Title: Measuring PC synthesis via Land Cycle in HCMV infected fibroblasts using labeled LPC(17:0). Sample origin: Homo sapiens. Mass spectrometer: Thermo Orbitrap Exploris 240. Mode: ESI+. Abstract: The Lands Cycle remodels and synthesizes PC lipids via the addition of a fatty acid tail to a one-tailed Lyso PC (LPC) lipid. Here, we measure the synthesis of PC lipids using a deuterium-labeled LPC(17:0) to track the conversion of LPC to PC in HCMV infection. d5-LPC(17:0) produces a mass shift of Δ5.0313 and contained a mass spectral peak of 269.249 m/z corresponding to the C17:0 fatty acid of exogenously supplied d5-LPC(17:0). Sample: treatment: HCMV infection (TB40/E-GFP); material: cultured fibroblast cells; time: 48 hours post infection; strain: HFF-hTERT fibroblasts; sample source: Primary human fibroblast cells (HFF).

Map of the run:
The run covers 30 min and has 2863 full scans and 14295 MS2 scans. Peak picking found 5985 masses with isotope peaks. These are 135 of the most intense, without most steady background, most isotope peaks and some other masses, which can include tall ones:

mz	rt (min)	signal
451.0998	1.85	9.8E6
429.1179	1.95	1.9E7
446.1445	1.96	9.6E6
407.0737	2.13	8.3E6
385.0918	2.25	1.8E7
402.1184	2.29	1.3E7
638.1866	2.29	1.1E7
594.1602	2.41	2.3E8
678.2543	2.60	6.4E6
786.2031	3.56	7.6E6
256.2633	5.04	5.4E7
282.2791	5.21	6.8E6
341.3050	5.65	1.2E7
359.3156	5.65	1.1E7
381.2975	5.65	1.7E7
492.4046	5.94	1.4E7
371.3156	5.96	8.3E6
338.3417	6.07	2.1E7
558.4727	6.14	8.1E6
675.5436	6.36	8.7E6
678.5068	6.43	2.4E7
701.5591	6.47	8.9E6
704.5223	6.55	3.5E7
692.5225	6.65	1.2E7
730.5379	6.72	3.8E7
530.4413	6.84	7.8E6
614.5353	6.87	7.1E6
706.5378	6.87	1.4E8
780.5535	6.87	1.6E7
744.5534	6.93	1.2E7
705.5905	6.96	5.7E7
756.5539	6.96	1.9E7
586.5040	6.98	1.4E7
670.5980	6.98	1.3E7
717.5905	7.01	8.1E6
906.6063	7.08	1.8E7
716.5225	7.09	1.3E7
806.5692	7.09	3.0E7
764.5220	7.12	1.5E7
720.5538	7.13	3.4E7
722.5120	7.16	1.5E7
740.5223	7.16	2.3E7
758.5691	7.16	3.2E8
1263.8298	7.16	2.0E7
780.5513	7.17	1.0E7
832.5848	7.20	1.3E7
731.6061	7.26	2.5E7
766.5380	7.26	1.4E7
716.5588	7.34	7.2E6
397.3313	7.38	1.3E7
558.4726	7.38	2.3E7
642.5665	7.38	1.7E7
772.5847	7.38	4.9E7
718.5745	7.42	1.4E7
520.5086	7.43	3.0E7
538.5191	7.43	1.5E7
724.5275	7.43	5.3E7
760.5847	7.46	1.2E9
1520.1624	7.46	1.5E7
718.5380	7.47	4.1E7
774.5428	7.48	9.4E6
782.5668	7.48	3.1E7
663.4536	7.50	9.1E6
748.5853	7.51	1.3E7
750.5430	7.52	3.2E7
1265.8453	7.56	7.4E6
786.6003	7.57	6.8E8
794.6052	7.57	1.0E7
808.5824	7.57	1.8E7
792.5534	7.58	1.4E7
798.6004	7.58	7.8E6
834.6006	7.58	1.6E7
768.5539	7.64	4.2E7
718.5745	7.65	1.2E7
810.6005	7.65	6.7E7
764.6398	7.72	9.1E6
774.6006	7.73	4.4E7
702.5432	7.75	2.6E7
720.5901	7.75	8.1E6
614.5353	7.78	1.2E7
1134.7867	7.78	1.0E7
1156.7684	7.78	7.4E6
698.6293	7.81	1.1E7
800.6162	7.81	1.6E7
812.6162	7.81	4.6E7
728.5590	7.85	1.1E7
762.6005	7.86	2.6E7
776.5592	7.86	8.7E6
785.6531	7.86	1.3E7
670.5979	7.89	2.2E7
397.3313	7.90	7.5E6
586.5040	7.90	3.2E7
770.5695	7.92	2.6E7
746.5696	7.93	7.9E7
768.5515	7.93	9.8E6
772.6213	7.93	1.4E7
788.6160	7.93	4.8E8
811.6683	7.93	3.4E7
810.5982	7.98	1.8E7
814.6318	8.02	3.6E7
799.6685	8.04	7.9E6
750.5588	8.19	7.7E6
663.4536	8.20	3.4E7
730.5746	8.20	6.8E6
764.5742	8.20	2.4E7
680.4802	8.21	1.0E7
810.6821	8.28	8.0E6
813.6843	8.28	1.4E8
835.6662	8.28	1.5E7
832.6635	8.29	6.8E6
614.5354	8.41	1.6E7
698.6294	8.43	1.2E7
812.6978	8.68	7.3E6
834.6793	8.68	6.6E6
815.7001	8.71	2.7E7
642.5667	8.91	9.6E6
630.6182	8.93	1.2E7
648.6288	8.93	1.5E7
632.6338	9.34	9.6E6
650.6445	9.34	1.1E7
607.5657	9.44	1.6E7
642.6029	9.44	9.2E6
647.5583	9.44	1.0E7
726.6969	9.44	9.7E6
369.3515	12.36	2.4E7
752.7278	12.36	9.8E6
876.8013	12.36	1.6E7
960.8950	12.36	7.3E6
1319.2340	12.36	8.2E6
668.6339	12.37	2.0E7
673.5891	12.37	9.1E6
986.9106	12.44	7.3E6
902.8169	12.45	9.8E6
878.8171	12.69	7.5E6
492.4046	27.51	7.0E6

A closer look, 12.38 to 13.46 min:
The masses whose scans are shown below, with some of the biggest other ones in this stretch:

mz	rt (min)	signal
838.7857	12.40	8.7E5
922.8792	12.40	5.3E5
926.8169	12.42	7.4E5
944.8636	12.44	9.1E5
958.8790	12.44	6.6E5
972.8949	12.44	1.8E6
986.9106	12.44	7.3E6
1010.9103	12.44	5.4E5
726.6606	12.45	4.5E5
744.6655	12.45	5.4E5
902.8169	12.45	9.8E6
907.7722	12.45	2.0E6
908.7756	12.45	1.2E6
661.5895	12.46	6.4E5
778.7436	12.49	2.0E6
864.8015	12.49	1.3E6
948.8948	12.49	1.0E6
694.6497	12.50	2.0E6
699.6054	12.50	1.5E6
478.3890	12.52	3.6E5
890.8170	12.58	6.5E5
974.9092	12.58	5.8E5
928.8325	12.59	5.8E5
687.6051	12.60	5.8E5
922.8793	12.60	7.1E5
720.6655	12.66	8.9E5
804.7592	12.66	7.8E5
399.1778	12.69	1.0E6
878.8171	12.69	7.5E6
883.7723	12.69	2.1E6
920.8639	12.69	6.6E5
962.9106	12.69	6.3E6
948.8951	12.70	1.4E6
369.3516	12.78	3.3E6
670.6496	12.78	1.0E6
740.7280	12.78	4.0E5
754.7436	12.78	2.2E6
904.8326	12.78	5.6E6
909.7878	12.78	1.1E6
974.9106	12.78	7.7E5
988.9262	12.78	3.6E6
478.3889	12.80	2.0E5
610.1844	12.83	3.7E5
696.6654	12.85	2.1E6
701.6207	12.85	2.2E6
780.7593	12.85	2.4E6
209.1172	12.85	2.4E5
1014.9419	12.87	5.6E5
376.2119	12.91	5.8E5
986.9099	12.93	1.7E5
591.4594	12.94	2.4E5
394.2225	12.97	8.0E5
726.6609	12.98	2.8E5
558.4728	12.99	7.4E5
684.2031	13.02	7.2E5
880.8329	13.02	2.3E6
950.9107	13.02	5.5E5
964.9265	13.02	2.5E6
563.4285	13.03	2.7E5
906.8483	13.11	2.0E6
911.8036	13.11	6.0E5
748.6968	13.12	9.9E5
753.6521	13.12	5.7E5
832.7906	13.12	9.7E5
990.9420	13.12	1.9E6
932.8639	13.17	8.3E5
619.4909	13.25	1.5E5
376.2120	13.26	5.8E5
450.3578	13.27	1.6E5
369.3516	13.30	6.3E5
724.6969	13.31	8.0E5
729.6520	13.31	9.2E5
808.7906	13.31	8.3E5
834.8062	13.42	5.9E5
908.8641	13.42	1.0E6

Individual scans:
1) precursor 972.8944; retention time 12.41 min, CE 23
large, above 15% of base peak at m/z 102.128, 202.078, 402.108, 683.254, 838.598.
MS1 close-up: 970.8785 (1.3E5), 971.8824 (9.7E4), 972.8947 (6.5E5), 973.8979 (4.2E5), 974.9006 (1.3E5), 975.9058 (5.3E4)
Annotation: Ion formula probably C62H118NO6+. (p = 0.78). Likely class: Glycerolipids.
Annotated peaks: 202.078 C16H10+•

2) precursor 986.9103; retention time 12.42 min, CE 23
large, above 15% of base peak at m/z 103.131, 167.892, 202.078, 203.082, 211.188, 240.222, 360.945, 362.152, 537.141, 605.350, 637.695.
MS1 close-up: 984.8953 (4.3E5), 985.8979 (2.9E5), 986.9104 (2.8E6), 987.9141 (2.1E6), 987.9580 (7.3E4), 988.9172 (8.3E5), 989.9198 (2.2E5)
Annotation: Ion C63H120NO6+, likely [M+NH4]+ of C63H116O6; structure open. Much of the strong signal is not assigned to this ion.

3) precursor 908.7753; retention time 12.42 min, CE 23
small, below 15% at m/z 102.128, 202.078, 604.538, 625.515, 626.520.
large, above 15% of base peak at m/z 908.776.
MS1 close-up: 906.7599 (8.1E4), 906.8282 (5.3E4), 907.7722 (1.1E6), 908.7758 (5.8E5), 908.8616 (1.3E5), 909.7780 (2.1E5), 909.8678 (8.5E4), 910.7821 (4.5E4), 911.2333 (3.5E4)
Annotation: Composition C57H104NaO6+; not identified further. What was isolated is the M+1 isotope of that ion.

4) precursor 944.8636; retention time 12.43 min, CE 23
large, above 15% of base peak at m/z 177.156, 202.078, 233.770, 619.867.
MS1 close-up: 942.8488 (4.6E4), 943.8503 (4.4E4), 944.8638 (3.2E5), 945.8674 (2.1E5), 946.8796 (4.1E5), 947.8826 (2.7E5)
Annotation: Ion formula probably C60H114NO6+. (p = 0.80).
Annotated peaks: 202.078 C16H10+•

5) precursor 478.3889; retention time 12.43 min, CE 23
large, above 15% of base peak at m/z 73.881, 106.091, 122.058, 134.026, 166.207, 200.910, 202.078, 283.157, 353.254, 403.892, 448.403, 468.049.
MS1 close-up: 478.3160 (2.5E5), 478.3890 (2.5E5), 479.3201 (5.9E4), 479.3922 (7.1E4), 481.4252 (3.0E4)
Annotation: Ion formula probably C29H52NO4+. A better scan would help confirm this. Much of the strong signal is not assigned to this ion.

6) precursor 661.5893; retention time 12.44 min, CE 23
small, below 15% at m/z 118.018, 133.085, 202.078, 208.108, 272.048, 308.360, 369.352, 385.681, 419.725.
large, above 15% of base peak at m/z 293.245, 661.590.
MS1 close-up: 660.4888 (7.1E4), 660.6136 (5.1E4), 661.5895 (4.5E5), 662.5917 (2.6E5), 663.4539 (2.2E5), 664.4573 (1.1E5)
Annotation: Likely CCCCCCCCCCCCCCCCC(=O)OC1CCC2(C)C(=CCC3C2CCC2(C)C(C(C)CCCC(C)C)CCC32)C1 or a close isomer (C44H78O2, [M+Na]+). A better scan would help confirm this. (p = 0.78).
Annotated peaks: 661.590 precursor; 369.352 C27H45+; 293.245 C17H34NaO2+
Possible structures for C44H78O2 [M+Na]+ (probability): CCCCCCCCCCCCCCCCC(=O)OC1CCC2(C)C(=CCC3C2CCC2(C)C(C(C)CCCC(C)C)CCC32)C1 19%; CCCCCCCCCCCCCCC(C=O)COC1CCC2(C)C(=CCC3C2CCC2(C)C(C(C)CCCC(C)C)CCC32)C1 3%; not listed 78%

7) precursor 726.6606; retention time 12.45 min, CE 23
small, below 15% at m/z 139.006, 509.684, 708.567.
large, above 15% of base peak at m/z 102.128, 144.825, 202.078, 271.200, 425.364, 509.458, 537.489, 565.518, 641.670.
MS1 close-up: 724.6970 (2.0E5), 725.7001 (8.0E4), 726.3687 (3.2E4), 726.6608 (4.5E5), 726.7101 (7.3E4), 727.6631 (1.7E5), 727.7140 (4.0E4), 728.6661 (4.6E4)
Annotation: Composition C44H88NO6+; not identified further.

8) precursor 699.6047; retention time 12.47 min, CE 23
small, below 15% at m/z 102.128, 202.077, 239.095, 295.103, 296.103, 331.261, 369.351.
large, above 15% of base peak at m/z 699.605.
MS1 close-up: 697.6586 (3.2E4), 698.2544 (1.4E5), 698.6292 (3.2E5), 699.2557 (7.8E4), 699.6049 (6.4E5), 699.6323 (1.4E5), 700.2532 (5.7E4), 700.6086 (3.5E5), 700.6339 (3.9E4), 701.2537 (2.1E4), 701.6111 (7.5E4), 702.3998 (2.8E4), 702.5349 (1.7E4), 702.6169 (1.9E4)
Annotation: [M+Na]+ of CE 20:2, C47H80O2. (p = 0.90).
Annotated peaks: 699.605 precursor; 369.351 C27H45+; 331.261 C20H36NaO2+

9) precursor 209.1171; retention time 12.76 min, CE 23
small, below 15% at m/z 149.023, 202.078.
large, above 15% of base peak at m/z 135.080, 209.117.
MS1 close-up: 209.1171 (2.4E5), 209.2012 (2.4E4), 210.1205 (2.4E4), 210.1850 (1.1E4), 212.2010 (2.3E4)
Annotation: Ion C12H17O3+, likely [M+H]+ of C12H16O3; structure open. (p = 0.80).
Annotated peaks: 209.117 precursor; 135.080 C9H11O+ (C3H6O2 lost)

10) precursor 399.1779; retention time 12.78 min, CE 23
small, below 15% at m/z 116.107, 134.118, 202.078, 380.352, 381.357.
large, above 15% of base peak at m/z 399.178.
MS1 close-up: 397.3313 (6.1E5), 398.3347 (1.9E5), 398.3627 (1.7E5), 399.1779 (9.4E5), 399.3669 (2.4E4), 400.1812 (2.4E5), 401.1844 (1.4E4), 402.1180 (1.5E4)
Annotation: Ion formula probably C21H28NaO6+. This ion alone may not settle the call.

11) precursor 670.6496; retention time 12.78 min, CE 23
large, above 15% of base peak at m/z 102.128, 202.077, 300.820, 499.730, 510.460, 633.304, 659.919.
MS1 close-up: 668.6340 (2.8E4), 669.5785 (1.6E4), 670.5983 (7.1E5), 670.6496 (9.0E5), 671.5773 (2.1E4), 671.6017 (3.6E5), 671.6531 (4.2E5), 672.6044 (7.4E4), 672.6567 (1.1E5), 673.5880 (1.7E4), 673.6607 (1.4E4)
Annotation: Ion formula probably C45H84NO2+.

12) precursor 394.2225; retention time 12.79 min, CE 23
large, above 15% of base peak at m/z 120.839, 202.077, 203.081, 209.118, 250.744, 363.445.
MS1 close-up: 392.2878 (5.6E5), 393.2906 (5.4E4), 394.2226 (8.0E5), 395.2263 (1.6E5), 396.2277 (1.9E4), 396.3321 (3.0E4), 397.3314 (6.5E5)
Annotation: Ion formula probably C21H32NO6+. A better scan would help confirm this. (p = 0.75).
Annotated peaks: 209.118 C12H17O3+; 202.077 C16H10+•

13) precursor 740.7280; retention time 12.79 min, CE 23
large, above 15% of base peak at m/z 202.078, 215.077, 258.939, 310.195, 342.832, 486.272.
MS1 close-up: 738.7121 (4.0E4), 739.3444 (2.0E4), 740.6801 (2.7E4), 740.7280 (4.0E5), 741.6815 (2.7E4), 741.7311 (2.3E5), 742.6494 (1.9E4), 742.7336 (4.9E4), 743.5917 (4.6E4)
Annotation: Ion formula probably C50H94NO2+. A better scan would help confirm this.

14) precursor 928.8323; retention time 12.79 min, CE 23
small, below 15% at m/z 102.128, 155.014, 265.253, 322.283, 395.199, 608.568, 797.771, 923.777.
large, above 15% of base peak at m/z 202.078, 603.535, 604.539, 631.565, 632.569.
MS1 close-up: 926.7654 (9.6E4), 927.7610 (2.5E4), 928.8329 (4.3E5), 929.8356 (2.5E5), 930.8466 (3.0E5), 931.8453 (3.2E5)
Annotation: Composition C59H110NO6+; not identified further.

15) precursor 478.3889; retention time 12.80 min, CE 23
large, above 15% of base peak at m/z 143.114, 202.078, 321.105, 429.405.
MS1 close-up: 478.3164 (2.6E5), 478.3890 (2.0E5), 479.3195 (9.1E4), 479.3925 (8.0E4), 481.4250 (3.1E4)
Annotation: Ion formula probably C29H52NO4+. The spectrum may be mixed.

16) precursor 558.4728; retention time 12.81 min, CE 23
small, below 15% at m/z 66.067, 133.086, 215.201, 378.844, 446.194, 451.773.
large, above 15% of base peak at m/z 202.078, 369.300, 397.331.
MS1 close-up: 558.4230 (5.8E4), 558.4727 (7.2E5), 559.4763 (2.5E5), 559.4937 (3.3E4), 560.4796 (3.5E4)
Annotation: Ion C32H64NO6+, likely [M+NH4]+ of C32H60O6; structure open. (p = 0.97).
Annotated peaks: 397.331 C24H45O4+; 369.300 C22H41O4+; 215.201 C13H27O2+
Possible structures for C32H60O6 [M+NH4]+ (probability): 2,2-bis(octanoyloxymethyl)butyl decanoate, CCCCCCCCCC(=O)OCC(CC)(COC(=O)CCCCCCC)COC(=O)CCCCCCC 8%; not listed 92%

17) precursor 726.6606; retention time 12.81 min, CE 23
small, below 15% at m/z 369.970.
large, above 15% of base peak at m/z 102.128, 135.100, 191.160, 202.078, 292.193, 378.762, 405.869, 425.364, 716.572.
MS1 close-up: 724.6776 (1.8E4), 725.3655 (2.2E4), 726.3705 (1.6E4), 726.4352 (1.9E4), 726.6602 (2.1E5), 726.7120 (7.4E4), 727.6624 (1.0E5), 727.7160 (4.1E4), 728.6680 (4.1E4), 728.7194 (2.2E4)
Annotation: Composition C44H88NO6+; not identified further. A better scan would help confirm this.

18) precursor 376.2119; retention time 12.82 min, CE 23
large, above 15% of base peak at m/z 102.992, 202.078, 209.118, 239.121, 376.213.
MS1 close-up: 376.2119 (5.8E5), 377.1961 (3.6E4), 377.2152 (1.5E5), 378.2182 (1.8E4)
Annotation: Tentatively Bisphenol A (2,3-dihydroxypropyl) glycidyl ether, CC(C)(c1ccc(OCC(O)CO)cc1)c1ccc(OCC2CO2)cc1 (C21H26O5, [M+NH4]+). A better scan would help confirm this. (p = 0.53).
Annotated peaks: 376.213 precursor; 209.118 C12H17O3+; 202.078 C16H10+•
Possible structures for C21H26O5 [M+NH4]+ (probability): Bisphenol A (2,3-dihydroxypropyl) glycidyl ether, CC(C)(c1ccc(OCC(O)CO)cc1)c1ccc(OCC2CO2)cc1 53%; not listed 47%

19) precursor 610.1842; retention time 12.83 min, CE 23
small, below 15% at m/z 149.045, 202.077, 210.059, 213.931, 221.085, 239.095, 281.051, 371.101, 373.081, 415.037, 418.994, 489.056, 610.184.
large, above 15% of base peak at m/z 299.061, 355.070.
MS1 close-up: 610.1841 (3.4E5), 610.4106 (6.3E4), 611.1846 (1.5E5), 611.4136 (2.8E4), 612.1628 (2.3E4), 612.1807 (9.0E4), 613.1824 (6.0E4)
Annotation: Likely siloxane background ion. (p = 0.95)

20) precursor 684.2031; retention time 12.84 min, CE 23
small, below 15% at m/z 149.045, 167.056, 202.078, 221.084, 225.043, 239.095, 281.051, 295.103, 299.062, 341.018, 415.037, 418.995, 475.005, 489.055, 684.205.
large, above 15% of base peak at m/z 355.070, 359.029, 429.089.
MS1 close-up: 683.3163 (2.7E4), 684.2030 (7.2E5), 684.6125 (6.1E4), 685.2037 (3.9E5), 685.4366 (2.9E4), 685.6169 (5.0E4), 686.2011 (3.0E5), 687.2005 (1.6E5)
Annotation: Likely siloxane background ion. (p = 0.95)

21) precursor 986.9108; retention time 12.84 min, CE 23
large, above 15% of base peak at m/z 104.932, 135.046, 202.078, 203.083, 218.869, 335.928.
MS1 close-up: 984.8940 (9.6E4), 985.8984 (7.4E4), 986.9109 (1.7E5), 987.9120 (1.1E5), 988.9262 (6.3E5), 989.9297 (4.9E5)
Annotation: Ion C63H120NO6+, likely [M+NH4]+ of C63H116O6; structure open.

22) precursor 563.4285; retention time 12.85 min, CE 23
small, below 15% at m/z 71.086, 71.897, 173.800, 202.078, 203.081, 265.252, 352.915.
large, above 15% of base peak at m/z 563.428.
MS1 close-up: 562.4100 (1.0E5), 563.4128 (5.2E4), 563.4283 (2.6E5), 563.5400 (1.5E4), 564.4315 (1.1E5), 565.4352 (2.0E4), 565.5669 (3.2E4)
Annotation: Composition C32H60NaO6+; not identified further. This ion alone may not settle the call.

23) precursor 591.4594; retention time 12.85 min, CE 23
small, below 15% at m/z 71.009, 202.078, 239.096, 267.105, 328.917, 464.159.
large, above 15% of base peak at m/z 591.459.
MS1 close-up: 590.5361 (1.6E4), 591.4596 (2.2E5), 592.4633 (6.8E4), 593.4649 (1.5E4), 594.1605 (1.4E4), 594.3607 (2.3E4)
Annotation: Ion formula probably C34H64NaO6+. This ion alone may not settle the call.

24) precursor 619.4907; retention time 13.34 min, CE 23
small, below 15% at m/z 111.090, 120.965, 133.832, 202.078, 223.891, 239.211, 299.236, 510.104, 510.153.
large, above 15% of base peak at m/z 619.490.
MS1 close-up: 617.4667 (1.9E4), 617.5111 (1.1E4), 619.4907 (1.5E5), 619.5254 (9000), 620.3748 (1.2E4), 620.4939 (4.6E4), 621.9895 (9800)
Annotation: Ion formula probably C36H68NaO6+. This ion alone may not settle the call.

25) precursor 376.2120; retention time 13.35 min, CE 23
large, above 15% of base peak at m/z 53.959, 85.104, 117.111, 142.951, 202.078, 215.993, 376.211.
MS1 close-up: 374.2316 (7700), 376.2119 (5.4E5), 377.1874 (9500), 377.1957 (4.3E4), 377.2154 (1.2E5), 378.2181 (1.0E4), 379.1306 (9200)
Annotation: Ion formula probably C21H30NO5+. A better scan would help confirm this.

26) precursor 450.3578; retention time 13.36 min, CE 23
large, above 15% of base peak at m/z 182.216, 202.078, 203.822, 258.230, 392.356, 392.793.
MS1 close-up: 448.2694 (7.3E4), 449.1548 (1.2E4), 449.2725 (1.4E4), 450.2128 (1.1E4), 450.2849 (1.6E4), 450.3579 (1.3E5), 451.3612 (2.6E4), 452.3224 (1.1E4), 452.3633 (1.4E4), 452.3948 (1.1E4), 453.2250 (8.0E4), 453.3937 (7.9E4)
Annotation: Ion formula probably C27H48NO4+. A better scan would help confirm this.

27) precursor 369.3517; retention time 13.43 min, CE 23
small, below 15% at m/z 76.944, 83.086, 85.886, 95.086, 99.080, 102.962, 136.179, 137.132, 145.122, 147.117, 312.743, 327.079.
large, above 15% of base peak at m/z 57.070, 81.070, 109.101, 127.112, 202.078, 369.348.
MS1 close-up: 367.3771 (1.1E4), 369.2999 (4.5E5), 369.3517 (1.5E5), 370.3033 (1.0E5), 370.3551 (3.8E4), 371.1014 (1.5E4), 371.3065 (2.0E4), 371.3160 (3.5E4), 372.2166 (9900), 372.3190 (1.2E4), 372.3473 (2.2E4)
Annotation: Composition C27H45+; not identified further. A better scan would help confirm this. The spectrum may be mixed.

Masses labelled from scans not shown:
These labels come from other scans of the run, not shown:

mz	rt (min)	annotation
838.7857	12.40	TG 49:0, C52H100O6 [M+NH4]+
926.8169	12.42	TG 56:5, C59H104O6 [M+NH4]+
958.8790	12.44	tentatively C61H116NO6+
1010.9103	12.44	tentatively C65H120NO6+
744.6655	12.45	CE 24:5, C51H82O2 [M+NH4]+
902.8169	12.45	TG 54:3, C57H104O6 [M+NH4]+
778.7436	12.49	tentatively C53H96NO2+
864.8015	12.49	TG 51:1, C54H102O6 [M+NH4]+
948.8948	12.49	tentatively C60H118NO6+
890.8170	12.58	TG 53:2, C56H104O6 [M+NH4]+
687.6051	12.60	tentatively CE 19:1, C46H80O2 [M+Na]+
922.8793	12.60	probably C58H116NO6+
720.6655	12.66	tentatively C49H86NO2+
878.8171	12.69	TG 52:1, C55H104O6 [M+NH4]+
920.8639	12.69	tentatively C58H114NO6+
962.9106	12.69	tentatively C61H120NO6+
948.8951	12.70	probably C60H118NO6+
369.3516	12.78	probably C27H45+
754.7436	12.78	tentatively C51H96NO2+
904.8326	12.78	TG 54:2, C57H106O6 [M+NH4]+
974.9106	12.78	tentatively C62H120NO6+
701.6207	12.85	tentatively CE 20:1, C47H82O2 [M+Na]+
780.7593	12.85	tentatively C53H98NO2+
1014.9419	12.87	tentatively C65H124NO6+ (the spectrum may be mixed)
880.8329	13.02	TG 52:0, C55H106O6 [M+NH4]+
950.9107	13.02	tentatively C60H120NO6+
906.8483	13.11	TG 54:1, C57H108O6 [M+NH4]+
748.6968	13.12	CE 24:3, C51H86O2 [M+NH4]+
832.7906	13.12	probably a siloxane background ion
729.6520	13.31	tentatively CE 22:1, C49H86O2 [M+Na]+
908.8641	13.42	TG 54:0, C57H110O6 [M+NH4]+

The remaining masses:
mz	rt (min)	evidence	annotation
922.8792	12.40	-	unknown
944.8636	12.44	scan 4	tentatively C60H114NO6+
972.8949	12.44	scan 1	tentatively C62H118NO6+
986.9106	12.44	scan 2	probably C63H116O6 [M+NH4]+ (the spectrum may be mixed)
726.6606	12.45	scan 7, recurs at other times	probably C44H88NO6+ (perhaps background, or a peak's tail)
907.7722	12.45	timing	probably [M+Na]+ of the molecule that gives 902.8169 (TG 54:3)
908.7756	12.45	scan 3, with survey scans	probably an isotope peak of 907.7722
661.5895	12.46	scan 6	likely CCCCCCCCCCCCCCCCC(=O)OC1CCC2(C)C(=CCC3C2CCC2(C)C(C(C)CCCC(C)C)CCC32)C1 or an isomer, C44H78O2 [M+Na]+, often an added standard
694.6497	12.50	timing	probably [M+NH4]+ of the molecule that gives 699.6054 (CE 20:2)
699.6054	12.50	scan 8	CE 20:2, C47H80O2 [M+Na]+
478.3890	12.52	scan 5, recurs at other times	tentatively C29H52NO4+ (the spectrum may be mixed) (perhaps background, or a peak's tail)
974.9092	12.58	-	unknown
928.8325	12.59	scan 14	probably C59H110NO6+
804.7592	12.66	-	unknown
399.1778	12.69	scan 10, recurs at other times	tentatively C21H28NaO6+ (perhaps background, or a peak's tail)
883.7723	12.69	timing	probably [M+Na]+ of the molecule that gives 878.8171 (TG 52:1)
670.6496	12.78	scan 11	tentatively C45H84NO2+
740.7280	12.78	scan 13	tentatively C50H94NO2+
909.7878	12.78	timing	probably [M+Na]+ of the molecule that gives 904.8326 (TG 54:2)
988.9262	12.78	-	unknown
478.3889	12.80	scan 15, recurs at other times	tentatively C29H52NO4+ (the spectrum may be mixed) (perhaps background, or a peak's tail)
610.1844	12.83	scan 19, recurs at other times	probably a siloxane background ion (perhaps background, or a peak's tail)
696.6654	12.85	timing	probably [M+NH4]+ of the molecule that gives 701.6207 (tentatively CE 20:1)
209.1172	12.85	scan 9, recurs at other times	probably C12H16O3 [M+H]+ (perhaps background, or a peak's tail)
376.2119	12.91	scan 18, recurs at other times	tentatively Bisphenol A (2,3-dihydroxypropyl) glycidyl ether, C21H26O5 [M+NH4]+, usually a lab contaminant (perhaps background, or a peak's tail)
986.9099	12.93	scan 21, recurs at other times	probably C63H116O6 [M+NH4]+ (perhaps background, or a peak's tail)
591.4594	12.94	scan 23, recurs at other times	tentatively C34H64NaO6+ (perhaps background, or a peak's tail)
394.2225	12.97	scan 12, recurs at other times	tentatively C21H32NO6+ (perhaps background, or a peak's tail)
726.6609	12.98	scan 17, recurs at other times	probably C44H88NO6+ (perhaps background, or a peak's tail)
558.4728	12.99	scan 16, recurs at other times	probably C32H60O6 [M+NH4]+ (perhaps background, or a peak's tail)
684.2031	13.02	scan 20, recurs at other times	probably a siloxane background ion (perhaps background, or a peak's tail)
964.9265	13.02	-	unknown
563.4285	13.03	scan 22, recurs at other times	probably C32H60NaO6+ (perhaps background, or a peak's tail)
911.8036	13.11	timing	probably [M+Na]+ of the molecule that gives 906.8483 (TG 54:1)
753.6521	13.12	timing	probably [M+Na]+ of the molecule that gives 748.6968 (CE 24:3)
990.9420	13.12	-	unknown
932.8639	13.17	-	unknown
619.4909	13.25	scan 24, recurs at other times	tentatively C36H68NaO6+ (perhaps background, or a peak's tail)
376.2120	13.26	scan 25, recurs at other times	tentatively C21H30NO5+ (perhaps background, or a peak's tail)
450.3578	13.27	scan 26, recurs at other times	tentatively C27H48NO4+ (perhaps background, or a peak's tail)
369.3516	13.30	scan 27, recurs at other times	probably C27H45+ (the spectrum may be mixed) (perhaps background, or a peak's tail)
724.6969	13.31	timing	probably [M+NH4]+ of the molecule that gives 729.6520 (tentatively CE 22:1)
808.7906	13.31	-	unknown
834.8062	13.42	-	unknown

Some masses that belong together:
- At 12.45 min, 2 masses probably come from one molecule, TG 54:3 (C57H104O6): 902.8169 [M+NH4]+ and 907.7722 [M+Na]+.
- At 12.50 min, 2 masses probably come from one molecule, CE 20:2 (C47H80O2): 699.6054 [M+Na]+ and 694.6497 [M+NH4]+.
- At 12.69 min, 2 masses probably come from one molecule, TG 52:1 (C55H104O6): 878.8171 [M+NH4]+ and 883.7723 [M+Na]+.
- At 12.78 min, 2 masses probably come from one molecule, TG 54:2 (C57H106O6): 904.8326 [M+NH4]+ and 909.7878 [M+Na]+.
- At 12.85 min, 2 masses probably come from one molecule, tentatively CE 20:1 (C47H82O2): 701.6207 [M+Na]+ and 696.6654 [M+NH4]+.
- At 13.11 min, 2 masses probably come from one molecule, TG 54:1 (C57H108O6): 906.8483 [M+NH4]+ and 911.8036 [M+Na]+.
- At 13.12 min, 2 masses probably come from one molecule, CE 24:3 (C51H86O2): 748.6968 [M+NH4]+ and 753.6521 [M+Na]+.
- At 13.31 min, 2 masses probably come from one molecule, tentatively CE 22:1 (C49H86O2): 729.6520 [M+Na]+ and 724.6969 [M+NH4]+.